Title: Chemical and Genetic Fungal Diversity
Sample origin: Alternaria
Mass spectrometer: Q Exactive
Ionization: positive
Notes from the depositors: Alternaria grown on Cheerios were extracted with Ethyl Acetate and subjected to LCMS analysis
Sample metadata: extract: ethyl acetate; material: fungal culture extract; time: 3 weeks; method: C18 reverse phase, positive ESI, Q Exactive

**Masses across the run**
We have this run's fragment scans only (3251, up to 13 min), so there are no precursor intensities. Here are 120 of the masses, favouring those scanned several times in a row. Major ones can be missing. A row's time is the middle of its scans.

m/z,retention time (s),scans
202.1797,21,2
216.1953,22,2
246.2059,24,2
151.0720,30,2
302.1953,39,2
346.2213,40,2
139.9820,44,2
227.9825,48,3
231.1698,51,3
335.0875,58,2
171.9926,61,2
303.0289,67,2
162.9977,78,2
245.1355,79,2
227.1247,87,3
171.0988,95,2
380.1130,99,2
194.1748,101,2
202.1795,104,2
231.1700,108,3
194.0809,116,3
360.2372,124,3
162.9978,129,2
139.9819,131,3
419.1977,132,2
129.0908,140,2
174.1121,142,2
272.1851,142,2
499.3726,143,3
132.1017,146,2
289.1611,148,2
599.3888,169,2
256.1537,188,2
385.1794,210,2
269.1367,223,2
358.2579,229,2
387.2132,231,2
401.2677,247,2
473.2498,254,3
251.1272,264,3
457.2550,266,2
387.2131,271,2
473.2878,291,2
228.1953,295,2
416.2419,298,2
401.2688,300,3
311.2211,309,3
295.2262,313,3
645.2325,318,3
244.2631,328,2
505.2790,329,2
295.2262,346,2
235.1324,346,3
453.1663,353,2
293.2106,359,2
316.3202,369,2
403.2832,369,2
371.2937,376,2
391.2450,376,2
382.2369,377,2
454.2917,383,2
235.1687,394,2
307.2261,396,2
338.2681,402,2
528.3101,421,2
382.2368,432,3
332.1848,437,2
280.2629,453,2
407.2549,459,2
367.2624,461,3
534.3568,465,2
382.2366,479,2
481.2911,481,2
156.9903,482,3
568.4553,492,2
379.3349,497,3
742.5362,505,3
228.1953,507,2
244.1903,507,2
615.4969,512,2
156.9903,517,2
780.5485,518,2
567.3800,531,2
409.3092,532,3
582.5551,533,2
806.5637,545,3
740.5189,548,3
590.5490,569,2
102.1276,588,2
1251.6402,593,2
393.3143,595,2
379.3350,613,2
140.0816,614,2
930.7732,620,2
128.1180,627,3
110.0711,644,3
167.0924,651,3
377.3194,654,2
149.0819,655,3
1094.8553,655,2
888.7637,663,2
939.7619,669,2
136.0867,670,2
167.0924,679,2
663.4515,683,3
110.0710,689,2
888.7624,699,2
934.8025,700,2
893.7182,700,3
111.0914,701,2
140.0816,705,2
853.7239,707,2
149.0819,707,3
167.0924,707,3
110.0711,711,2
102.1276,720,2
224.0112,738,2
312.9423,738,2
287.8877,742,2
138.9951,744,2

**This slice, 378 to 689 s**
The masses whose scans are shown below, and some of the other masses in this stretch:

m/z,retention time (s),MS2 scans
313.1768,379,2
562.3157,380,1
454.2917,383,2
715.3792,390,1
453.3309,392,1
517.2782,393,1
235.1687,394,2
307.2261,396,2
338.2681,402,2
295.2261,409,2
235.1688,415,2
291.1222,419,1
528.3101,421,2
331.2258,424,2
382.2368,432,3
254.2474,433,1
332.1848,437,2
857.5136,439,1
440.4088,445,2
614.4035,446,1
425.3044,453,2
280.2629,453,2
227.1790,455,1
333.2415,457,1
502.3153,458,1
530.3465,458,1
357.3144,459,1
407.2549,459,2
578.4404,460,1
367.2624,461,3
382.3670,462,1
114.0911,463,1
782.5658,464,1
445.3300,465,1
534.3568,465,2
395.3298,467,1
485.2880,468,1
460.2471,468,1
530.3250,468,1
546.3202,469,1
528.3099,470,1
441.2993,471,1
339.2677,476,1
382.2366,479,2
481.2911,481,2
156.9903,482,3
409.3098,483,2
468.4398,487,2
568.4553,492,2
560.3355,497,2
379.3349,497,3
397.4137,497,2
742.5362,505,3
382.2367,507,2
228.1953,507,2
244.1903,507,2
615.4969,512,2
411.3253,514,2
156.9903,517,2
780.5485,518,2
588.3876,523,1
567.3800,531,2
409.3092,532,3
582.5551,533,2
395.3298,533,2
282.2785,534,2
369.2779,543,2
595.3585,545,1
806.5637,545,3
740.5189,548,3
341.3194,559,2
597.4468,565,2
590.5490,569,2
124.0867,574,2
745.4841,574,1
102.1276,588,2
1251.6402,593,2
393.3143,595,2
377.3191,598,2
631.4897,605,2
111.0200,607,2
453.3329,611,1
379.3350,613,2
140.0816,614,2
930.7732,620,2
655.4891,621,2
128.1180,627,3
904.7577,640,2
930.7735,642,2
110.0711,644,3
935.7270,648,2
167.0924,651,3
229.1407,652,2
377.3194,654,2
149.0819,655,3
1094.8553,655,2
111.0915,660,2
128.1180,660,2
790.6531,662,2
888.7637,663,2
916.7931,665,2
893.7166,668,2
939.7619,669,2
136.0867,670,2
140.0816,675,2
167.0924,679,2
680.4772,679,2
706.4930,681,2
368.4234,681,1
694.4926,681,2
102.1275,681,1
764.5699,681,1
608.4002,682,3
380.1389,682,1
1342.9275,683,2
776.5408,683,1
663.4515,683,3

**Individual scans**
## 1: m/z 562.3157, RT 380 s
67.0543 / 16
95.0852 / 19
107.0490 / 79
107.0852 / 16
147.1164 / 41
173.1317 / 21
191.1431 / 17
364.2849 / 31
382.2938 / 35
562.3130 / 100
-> Composition C34H44NO6+; not identified further. Another ion of the same compound would help confirm this. (p = 0.94).
Fragment ions:
562.3130 C34H44NO6+ precursor
364.2849 C22H38NO3+
191.1431 C13H19O+
173.1317 C13H17+
147.1164 C11H15+
107.0852 C8H11+
107.0490 C7H7O+
95.0852 C7H11+
67.0543 C5H7+

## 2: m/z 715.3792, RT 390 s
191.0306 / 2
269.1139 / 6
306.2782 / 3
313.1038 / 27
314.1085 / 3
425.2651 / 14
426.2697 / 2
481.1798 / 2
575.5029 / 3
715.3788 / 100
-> No confident formula. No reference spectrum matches.

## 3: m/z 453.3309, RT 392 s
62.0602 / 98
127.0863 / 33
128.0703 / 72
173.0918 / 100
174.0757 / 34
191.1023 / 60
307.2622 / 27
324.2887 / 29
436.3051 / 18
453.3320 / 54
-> Composition C25H45N2O5+; not identified further. (p = 1.00).
Fragment ions:
453.3320 C25H45N2O5+ precursor
436.3051 C25H42NO5+ loss of NH3
324.2887 C20H38NO2+
307.2622 C20H35O2+
191.1023 C7H15N2O4+
174.0757 C7H12NO4+
173.0918 C7H13N2O3+
128.0703 C6H10NO2+
127.0863 C6H11N2O+
62.0602 C2H8NO+

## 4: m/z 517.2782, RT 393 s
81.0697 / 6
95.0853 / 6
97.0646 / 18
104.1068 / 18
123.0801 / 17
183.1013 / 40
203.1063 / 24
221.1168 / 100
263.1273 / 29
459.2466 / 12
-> Best ion formula, uncertain: C29H41O8+. (p = 0.82).
Fragment ions:
263.1273 C15H19O4+
221.1168 C13H17O3+
203.1063 C13H15O2+
183.1013 C10H15O3+
123.0801 C8H11O+
97.0646 C6H9O+
95.0853 C7H11+
81.0697 C6H9+

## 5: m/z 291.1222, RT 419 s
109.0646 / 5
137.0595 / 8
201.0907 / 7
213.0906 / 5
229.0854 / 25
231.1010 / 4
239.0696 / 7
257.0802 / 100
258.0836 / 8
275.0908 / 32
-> Composition C16H19O5+; not identified further. (p = 0.97).
Fragment ions:
275.0908 C15H15O5+ loss of CH4
257.0802 C15H13O4+
239.0696 C15H11O3+
231.1010 C14H15O3+ loss of C2H4O2
229.0854 C14H13O3+ loss of C2H6O2
213.0906 C14H13O2+ loss of C2H6O3
201.0907 C13H13O2+ loss of C3H6O3
137.0595 C8H9O2+
109.0646 C7H9O+

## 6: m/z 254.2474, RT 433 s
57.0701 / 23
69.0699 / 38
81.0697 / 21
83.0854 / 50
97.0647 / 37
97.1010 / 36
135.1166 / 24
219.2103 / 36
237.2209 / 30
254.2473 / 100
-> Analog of FA 22:1 amide; mass difference -84.0939, -C6H12. So [M+H]+ of C16H31NO. Reads as C6H12 fewer (shorter chain).
Fragment ions:
254.2473 C16H32NO+ precursor
237.2209 C16H29O+ loss of NH3
219.2103 C16H27+ loss of H2O + NH3
135.1166 C10H15+
97.1010 C7H13+
97.0647 C6H9O+
83.0854 C6H11+
81.0697 C6H9+
69.0699 C5H9+
57.0701 C4H9+

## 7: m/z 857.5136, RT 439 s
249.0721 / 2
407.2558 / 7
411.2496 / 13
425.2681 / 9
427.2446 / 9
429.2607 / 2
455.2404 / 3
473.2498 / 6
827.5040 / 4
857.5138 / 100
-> Tentatively the lipid PI 34:2 (C43H79O13P, [M+Na]+). This scan alone may not settle the call. (p = 0.69).
Fragment ions:
857.5138 C43H79NaO13P+ precursor
827.5040 C42H77NaO12P+ loss of CH2O
425.2681 C27H37O4+

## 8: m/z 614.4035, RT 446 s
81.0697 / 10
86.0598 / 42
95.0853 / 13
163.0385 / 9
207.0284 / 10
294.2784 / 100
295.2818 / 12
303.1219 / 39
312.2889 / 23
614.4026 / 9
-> Best ion formula, uncertain: C36H56NO7+. (p = 0.76).
Fragment ions:
614.4026 C36H56NO7+ precursor
312.2889 C19H38NO2+
303.1219 C17H19O5+
294.2784 C19H36NO+
207.0284 C10H7O5+
163.0385 C9H7O3+
95.0853 C7H11+
86.0598 C4H8NO+
81.0697 C6H9+

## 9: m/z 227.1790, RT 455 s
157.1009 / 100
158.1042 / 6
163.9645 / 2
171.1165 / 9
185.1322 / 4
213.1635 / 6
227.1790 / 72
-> Composition C17H23+; not identified further. (p = 1.00).
Fragment ions:
227.1790 C17H23+ precursor
213.1635 C16H21+ loss of CH2
171.1165 C13H15+ loss of C4H8
157.1009 C12H13+ loss of C5H10

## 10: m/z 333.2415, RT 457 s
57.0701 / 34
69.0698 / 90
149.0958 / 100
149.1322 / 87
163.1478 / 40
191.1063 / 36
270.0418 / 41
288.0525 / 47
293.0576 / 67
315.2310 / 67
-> Composition C21H33O3+; not identified further. (p = 1.00).
Fragment ions:
315.2310 C21H31O2+ loss of H2O
191.1063 C12H15O2+
163.1478 C12H19+
149.1322 C11H17+
149.0958 C10H13O+
69.0698 C5H9+
57.0701 C4H9+

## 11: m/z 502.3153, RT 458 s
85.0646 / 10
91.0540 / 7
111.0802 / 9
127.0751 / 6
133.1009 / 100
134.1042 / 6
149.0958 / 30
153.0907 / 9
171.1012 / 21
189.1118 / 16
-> Level 3: C29H40O6 | [M+NH4]+ | CCCc1ccc(C2OC(C(O)CO)C3OC(c4ccc(CCC)cc4)OC(CCC)C3O2)cc1 or isomer. Class: Benzene and substituted derivatives.
Fragment ions:
189.1118 C9H17O4+
171.1012 C9H15O3+
153.0907 C9H13O2+
149.0958 C10H13O+
133.1009 C10H13+
91.0540 C7H7+
85.0646 C5H9O+

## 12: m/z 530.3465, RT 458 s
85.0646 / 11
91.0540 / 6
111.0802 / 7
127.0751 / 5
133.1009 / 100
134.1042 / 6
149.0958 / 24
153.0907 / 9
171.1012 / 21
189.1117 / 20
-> Composition C31H48NO6+; not identified further. (p = 0.97). Class: Benzene and substituted derivatives.
Fragment ions:
189.1117 C9H17O4+
171.1012 C9H15O3+
153.0907 C9H13O2+
149.0958 C10H13O+
133.1009 C10H13+
127.0751 C7H11O2+
111.0802 C7H11O+
91.0540 C7H7+
85.0646 C5H9O+

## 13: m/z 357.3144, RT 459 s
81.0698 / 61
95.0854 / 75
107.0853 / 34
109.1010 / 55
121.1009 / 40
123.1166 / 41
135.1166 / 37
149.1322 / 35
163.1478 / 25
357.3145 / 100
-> Composition C25H41O+; not identified further. (p = 0.99).
Fragment ions:
357.3145 C25H41O+ precursor
163.1478 C12H19+
149.1322 C11H17+
135.1166 C10H15+
123.1166 C9H15+
121.1009 C9H13+
109.1010 C8H13+
107.0853 C8H11+
95.0854 C7H11+
81.0698 C6H9+

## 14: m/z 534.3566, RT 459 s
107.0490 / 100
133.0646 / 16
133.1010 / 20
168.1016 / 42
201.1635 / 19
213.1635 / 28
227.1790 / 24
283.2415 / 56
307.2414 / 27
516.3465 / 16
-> Precursor ion composition C34H48NO4+; no structure assigned.
Fragment ions:
516.3465 C34H46NO3+ loss of H2O
307.2414 C23H31+
283.2415 C21H31+
227.1790 C17H23+
213.1635 C16H21+
201.1635 C15H21+
168.1016 C9H14NO2+
133.1010 C10H13+
133.0646 C9H9O+
107.0490 C7H7O+

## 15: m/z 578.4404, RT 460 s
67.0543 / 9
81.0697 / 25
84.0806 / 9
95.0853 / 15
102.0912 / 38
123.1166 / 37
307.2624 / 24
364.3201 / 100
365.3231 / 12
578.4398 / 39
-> Best ion formula, uncertain: C34H60NO6+. (p = 0.51).
Fragment ions:
578.4398 C34H60NO6+ precursor
364.3201 C23H42NO2+
307.2624 C20H35O2+
123.1166 C9H15+
102.0912 C5H12NO+
95.0853 C7H11+
84.0806 C5H10N+
81.0697 C6H9+
67.0543 C5H7+

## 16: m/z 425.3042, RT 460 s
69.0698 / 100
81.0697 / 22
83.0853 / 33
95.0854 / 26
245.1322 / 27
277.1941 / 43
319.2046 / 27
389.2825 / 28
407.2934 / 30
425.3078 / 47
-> The ion is best explained as C28H41O3+.
Fragment ions:
425.3078 C28H41O3+ precursor
407.2934 C28H39O2+ loss of H2O
389.2825 C28H37O+ loss of 2 H2O
277.1941 C21H25+
95.0854 C7H11+
83.0853 C6H11+
81.0697 C6H9+
69.0698 C5H9+

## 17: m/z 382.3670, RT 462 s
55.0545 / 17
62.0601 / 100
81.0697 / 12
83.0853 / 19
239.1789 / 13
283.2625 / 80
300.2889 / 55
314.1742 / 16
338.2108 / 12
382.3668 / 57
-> [M+H]+ of NAE 22:1, C24H47NO2 (rule-based lipid annotation).
Fragment ions:
382.3668 C24H48NO2+ precursor
300.2889 C18H38NO2+ loss of C6H10
283.2625 C18H35O2+ loss of C6H13N
83.0853 C6H11+
81.0697 C6H9+
62.0601 C2H8NO+
55.0545 C4H7+

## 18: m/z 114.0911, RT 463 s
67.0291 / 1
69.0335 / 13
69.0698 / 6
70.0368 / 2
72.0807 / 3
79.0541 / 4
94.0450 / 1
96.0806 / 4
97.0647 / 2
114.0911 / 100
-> Composition C6H12NO+; not identified further. (p = 1.00).
Fragment ions:
114.0911 C6H12NO+ precursor
97.0647 C6H9O+ loss of NH3
96.0806 C6H10N+ loss of H2O
79.0541 C6H7+ loss of H2O + NH3
72.0807 C4H10N+ loss of C2H2O
69.0698 C5H9+ loss of CH3NO
69.0335 C4H5O+ loss of C2H7N

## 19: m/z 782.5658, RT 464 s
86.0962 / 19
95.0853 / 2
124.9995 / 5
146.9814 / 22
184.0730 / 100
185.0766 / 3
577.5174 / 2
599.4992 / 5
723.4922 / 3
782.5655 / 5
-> Composition C42H82NNaO8P+; not identified further. (p = 0.95). Class: Glycerophospholipids.
Fragment ions:
782.5655 C42H82NNaO8P+ precursor
599.4992 C37H68NaO4+
146.9814 C2H5NaO4P+
86.0962 C5H12N+

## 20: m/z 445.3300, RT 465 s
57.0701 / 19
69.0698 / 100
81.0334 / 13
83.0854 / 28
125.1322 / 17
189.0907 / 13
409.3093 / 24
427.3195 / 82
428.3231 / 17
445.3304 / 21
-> Composition C28H45O4+; not identified further. (p = 1.00).
Fragment ions:
445.3304 C28H45O4+ precursor
427.3195 C28H43O3+ loss of H2O
409.3093 C28H41O2+ loss of 2 H2O
189.0907 C12H13O2+
125.1322 C9H17+
83.0854 C6H11+
81.0334 C5H5O+
69.0698 C5H9+
57.0701 C4H9+

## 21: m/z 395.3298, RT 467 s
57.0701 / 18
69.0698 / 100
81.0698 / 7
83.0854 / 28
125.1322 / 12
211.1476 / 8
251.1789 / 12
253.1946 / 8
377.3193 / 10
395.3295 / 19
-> Composition C28H43O+; not identified further. (p = 1.00).
Fragment ions:
395.3295 C28H43O+ precursor
377.3193 C28H41+ loss of H2O
253.1946 C19H25+
251.1789 C19H23+
211.1476 C16H19+
125.1322 C9H17+
83.0854 C6H11+
81.0698 C6H9+
69.0698 C5H9+
57.0701 C4H9+

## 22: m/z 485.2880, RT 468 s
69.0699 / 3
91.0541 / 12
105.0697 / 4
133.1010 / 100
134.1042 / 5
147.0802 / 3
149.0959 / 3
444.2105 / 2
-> [M+H]+ of C29H40O6; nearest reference CCCc1ccc(C2OC(C(O)CO)C3OC(c4ccc(CCC)cc4)OC(CCC)C3O2)cc1, or a close isomer. Belongs to Benzenoids > Benzene and substituted derivatives.
Fragment ions:
149.0959 C10H13O+
147.0802 C10H11O+
133.1010 C10H13+
105.0697 C8H9+
91.0541 C7H7+

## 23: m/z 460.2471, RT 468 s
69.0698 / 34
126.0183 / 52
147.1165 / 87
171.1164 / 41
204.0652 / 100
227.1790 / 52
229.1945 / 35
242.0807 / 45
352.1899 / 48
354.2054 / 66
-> Composition C29H34NO4+; not identified further. (p = 0.93).
Fragment ions:
354.2054 C22H28NO3+
352.1899 C22H26NO3+
242.0807 C14H12NO3+
229.1945 C17H25+
227.1790 C17H23+
204.0652 C11H10NO3+
171.1164 C13H15+
147.1165 C11H15+
126.0183 C5H4NO3+
69.0698 C5H9+

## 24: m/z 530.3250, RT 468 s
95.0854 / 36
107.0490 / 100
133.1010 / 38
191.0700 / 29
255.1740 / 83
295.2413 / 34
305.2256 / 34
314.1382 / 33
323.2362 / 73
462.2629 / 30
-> Composition C34H44NO4+; not identified further. (p = 0.98).
Fragment ions:
462.2629 C29H36NO4+ loss of C5H8
323.2362 C23H31O+
314.1382 C18H20NO4+
305.2256 C23H29+
295.2413 C22H31+
255.1740 C18H23O+
191.0700 C11H11O3+
133.1010 C10H13+
107.0490 C7H7O+
95.0854 C7H11+

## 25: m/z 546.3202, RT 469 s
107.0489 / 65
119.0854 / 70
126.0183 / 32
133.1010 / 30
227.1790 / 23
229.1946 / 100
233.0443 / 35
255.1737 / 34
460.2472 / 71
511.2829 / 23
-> Likely formula C34H43NO5 ([M+H]+, ion C34H44NO5+). (p = 0.91).
Fragment ions:
511.2829 C34H39O4+ loss of H2O + NH3
460.2472 C29H34NO4+ loss of C5H10O
255.1737 C18H23O+
233.0443 C12H9O5+
229.1946 C17H25+
227.1790 C17H23+
133.1010 C10H13+
126.0183 C5H4NO3+
119.0854 C9H11+
107.0489 C7H7O+

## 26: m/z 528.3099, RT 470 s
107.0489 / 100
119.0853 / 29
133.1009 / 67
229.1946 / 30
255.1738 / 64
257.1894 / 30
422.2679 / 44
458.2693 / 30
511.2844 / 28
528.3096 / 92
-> Appears at about the same time as scan 25, and together they fit one molecule, C34H43NO5, as [M+H]+ there and [M+H-H2O]+ here. That would make the ion C34H42NO4+.
Fragment ions:
528.3096 C34H42NO4+ precursor
511.2844 C34H39O4+ loss of NH3
458.2693 C30H36NO3+ loss of C4H6O
422.2679 C27H36NO3+
257.1894 C18H25O+
255.1738 C18H23O+
229.1946 C17H25+
133.1009 C10H13+
119.0853 C9H11+
107.0489 C7H7O+

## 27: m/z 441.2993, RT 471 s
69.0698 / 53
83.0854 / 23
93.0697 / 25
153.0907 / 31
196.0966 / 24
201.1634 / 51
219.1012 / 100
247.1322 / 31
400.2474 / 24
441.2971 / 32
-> Composition C28H41O4+; not identified further. (p = 1.00).
Fragment ions:
441.2971 C28H41O4+ precursor
247.1322 C15H19O3+
219.1012 C13H15O3+
201.1634 C15H21+
153.0907 C9H13O2+
93.0697 C7H9+
83.0854 C6H11+
69.0698 C5H9+

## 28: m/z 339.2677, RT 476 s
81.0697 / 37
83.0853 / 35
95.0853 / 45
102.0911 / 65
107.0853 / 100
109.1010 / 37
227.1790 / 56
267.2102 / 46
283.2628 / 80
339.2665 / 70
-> By mass alone: 109.1010 C8H13+, 107.0853 C8H11+, 102.0911 C5H12NO+, 95.0853 C7H11+, 83.0853 C6H11+, 81.0697 C6H9+. No confident formula. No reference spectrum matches.

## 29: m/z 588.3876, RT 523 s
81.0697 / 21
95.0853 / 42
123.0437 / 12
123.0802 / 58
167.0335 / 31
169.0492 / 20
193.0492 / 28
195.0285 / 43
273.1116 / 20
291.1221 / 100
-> Likely formula C34H50O7 ([M+NH4]+, ion C34H54NO7+). (p = 0.98).
Fragment ions:
291.1221 C16H19O5+
273.1116 C16H17O4+
195.0285 C9H7O5+
193.0492 C10H9O4+
169.0492 C8H9O4+
167.0335 C8H7O4+
123.0802 C8H11O+
123.0437 C7H7O2+
95.0853 C7H11+
81.0697 C6H9+

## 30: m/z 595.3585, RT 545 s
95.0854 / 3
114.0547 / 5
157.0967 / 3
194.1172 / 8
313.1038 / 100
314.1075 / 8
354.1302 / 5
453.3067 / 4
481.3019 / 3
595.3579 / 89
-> Likely formula C34H52O7 ([M+Na]+, ion C34H52NaO7+). (p = 0.94).
Fragment ions:
595.3579 C34H52NaO7+ precursor
313.1038 C16H18NaO5+

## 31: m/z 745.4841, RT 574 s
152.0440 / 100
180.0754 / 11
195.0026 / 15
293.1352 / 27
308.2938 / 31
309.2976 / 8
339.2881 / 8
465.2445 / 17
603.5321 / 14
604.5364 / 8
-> No confident formula. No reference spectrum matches.

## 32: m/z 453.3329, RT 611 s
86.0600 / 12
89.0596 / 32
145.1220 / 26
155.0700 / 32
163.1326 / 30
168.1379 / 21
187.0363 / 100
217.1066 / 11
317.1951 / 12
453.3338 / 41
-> Composition C28H46NaO3+; not identified further. Another ion of the same compound would help confirm this. (p = 0.94).
Fragment ions:
453.3338 C28H46NaO3+ precursor
187.0363 C9H8NaO3+
163.1326 C8H19O3+
155.0700 C8H11O3+
145.1220 C8H17O2+

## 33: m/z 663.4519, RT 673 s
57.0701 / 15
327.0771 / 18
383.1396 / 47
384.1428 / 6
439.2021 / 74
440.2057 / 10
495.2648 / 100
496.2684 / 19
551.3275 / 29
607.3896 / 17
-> Composition C42H64O4P+; not identified further. (p = 0.95). Class: Organic phosphoric acids and derivatives.
Fragment ions:
607.3896 C38H56O4P+ loss of C4H8
551.3275 C34H48O4P+
495.2648 C30H40O4P+
439.2021 C26H32O4P+
383.1396 C22H24O4P+
327.0771 C18H16O4P+
57.0701 C4H9+

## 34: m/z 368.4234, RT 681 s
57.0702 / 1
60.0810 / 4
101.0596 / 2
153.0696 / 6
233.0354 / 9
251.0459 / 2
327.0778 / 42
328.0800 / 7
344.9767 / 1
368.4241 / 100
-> Best ion formula, uncertain: C25H54N+.

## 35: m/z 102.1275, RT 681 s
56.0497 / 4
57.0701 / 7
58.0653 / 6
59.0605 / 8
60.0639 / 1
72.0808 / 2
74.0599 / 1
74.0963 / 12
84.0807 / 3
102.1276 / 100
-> [M+H]+ of C6H15N; best candidate, uncertain: Triethylamine, CCN(CC)CC. (p = 0.61). Class: Organonitrogen compounds.
Chance of each structure for C6H15N [M+H]+:
Triethylamine, CCN(CC)CC, p=0.61
N,N-dimethylbutylamine, CCCCN(C)C, p=0.04
hexylamine, CCCCCCN, p=0.03
other, p=0.32
Fragment ions:
102.1276 C6H16N+ precursor
74.0963 C4H12N+ loss of C2H4
72.0808 C4H10N+ loss of C2H6
58.0653 C3H8N+ loss of C3H8
57.0701 C4H9+ loss of C2H7N

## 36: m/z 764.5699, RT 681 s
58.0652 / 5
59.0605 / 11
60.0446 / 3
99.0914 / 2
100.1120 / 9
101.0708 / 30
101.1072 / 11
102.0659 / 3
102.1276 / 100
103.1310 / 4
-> By mass alone: 102.1276 C6H16N+, 101.1072 C5H13N2+, 101.0708 C4H9N2O+, 100.1120 C6H14N+, 59.0605 C2H7N2+. No confident formula. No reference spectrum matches.

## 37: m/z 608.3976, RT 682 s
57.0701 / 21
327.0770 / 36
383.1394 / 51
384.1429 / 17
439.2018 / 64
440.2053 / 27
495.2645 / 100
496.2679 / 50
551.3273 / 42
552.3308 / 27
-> Best ion formula, uncertain: C31H54N5O7+. This spectrum alone may not be enough to confirm it.

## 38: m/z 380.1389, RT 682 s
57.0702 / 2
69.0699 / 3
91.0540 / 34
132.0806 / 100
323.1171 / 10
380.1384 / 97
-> Likely Benzomalvin B, CN1C(=O)c2ccccc2-n2c(nc3ccccc3c2=O)C1=Cc1ccccc1 (C24H17N3O2, [M+H]+). (p = 0.72). Class: Pyrimidodiazepines.
Chance of each structure for C24H17N3O2 [M+H]+:
Benzomalvin B, CN1C(=O)c2ccccc2-n2c(nc3ccccc3c2=O)C1=Cc1ccccc1, p=0.72
other, p=0.28
Fragment ions:
380.1384 C24H18N3O2+ precursor
323.1171 C22H15N2O+ loss of C2H3NO
132.0806 C9H10N+
91.0540 C7H7+ benzyl/tropylium

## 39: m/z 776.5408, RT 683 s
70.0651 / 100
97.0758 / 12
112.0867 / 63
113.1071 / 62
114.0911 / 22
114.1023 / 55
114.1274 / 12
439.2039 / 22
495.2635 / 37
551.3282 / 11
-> By mass alone: 114.1274 C7H16N+, 114.1023 C5H12N3+, 114.0911 C6H12NO+, 113.1071 C6H13N2+, 112.0867 C5H10N3+, 97.0758 C5H9N2+, 70.0651 C4H8N+. No confident formula. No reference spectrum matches.

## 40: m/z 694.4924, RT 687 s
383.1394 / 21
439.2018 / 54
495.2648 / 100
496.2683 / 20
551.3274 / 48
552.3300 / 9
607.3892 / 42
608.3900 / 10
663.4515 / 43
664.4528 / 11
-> Neutral losses: CH5N to 663.4515. No confident formula. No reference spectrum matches.

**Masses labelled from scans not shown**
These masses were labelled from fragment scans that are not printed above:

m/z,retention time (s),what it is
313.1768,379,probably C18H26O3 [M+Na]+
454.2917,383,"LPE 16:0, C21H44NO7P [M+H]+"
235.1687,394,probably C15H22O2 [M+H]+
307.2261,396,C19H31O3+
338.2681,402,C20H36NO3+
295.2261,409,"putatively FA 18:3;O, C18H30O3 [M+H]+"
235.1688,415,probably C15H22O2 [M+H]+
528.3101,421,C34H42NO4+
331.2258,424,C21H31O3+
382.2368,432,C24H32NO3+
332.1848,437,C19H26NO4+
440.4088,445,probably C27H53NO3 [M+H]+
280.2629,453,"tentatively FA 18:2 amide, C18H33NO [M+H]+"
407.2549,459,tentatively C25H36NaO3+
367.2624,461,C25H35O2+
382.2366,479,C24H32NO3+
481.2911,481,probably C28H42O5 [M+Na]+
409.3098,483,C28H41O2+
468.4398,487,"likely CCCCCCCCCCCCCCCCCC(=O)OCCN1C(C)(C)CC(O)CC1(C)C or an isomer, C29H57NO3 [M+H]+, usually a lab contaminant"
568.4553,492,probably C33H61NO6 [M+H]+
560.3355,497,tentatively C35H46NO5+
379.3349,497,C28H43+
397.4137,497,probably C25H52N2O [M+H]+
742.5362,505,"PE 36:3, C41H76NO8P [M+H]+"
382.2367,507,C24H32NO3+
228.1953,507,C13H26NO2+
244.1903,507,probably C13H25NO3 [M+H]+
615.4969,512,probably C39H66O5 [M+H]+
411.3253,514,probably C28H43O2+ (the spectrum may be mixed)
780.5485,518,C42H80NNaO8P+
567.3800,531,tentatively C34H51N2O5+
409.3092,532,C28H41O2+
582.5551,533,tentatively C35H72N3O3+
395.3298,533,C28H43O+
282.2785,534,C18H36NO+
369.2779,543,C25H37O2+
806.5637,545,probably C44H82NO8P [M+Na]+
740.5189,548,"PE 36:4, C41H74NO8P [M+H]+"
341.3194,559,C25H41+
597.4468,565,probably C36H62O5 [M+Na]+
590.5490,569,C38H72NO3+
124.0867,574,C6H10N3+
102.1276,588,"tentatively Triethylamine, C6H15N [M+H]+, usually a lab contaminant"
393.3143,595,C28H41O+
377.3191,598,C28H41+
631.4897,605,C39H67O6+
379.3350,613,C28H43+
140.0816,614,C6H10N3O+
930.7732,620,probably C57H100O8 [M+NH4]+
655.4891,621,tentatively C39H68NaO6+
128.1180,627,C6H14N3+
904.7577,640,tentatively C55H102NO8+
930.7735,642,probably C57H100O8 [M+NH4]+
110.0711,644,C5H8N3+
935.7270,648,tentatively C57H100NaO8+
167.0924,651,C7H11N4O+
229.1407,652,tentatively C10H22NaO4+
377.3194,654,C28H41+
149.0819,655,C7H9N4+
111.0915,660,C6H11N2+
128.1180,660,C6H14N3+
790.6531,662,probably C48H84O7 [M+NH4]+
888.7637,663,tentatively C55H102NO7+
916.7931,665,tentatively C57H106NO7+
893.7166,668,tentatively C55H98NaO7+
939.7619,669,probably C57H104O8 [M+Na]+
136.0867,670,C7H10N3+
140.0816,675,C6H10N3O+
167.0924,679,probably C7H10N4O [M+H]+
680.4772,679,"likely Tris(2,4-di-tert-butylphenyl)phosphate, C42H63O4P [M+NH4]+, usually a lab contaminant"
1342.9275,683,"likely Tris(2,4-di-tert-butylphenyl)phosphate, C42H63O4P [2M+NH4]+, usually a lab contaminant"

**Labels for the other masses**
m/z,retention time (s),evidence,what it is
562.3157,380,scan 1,probably C34H44NO6+
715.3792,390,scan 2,unassigned
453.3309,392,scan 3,C25H45N2O5+
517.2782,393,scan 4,tentatively C29H41O8+
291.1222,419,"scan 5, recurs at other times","C16H19O5+ (perhaps background, or a peak's tail)"
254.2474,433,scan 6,probably C16H31NO [M+H]+
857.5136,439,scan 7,"tentatively PI 34:2, C43H79O13P [M+Na]+"
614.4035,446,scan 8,tentatively C36H56NO7+
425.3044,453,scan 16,C28H41O3+
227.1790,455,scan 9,C17H23+
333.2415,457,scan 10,C21H33O3+
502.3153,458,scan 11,"tentatively CCCc1ccc(C2OC(C(O)CO)C3OC(c4ccc(CCC)cc4)OC(CCC)C3O2)cc1 or an isomer, C29H40O6 [M+NH4]+"
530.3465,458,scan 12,C31H48NO6+
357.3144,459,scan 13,C25H41O+
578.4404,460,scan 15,tentatively C34H60NO6+
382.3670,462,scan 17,"NAE 22:1, C24H47NO2 [M+H]+"
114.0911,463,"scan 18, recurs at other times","C6H12NO+ (perhaps background, or a peak's tail)"
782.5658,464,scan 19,C42H82NNaO8P+
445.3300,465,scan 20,C28H45O4+
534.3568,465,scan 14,C34H48NO4+
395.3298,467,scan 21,C28H43O+
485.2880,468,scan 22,"tentatively CCCc1ccc(C2OC(C(O)CO)C3OC(c4ccc(CCC)cc4)OC(CCC)C3O2)cc1 or an isomer, C29H40O6 [M+H]+"
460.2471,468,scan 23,C29H34NO4+
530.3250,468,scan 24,C34H44NO4+
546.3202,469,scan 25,probably C34H43NO5 [M+H]+
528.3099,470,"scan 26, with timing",probably [M+H-H2O]+ of the molecule that gives 546.3202 (C34H43NO5)
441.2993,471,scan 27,C28H41O4+
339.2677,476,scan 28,unassigned
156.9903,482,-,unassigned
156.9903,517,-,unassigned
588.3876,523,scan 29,probably C34H50O7 [M+NH4]+
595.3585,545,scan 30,probably C34H52O7 [M+Na]+
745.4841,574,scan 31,unassigned
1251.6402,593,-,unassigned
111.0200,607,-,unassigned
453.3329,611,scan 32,probably C28H46NaO3+
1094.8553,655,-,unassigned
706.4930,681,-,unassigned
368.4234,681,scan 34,tentatively C25H54N+
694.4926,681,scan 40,unassigned
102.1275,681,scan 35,"tentatively Triethylamine, C6H15N [M+H]+, usually a lab contaminant"
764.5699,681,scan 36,unassigned
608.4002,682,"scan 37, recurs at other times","tentatively C31H54N5O7+ (perhaps background, or a peak's tail)"
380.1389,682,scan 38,"likely Benzomalvin B, C24H17N3O2 [M+H]+"
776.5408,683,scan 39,unassigned
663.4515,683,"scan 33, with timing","probably [M+H]+ of the molecule that gives 680.4772 (likely Tris(2,4-di-tert-butylphenyl)phosphate), usually a lab contaminant"

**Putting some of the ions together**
- At 469 s, 2 masses probably come from one molecule, C34H43NO5: 546.3202 [M+H]+ and 528.3099 [M+H-H2O]+.
- At 679 s, 2 masses probably come from one molecule, likely Tris(2,4-di-tert-butylphenyl)phosphate (C42H63O4P), usually a lab contaminant: 680.4772 [M+NH4]+ and 663.4515 [M+H]+.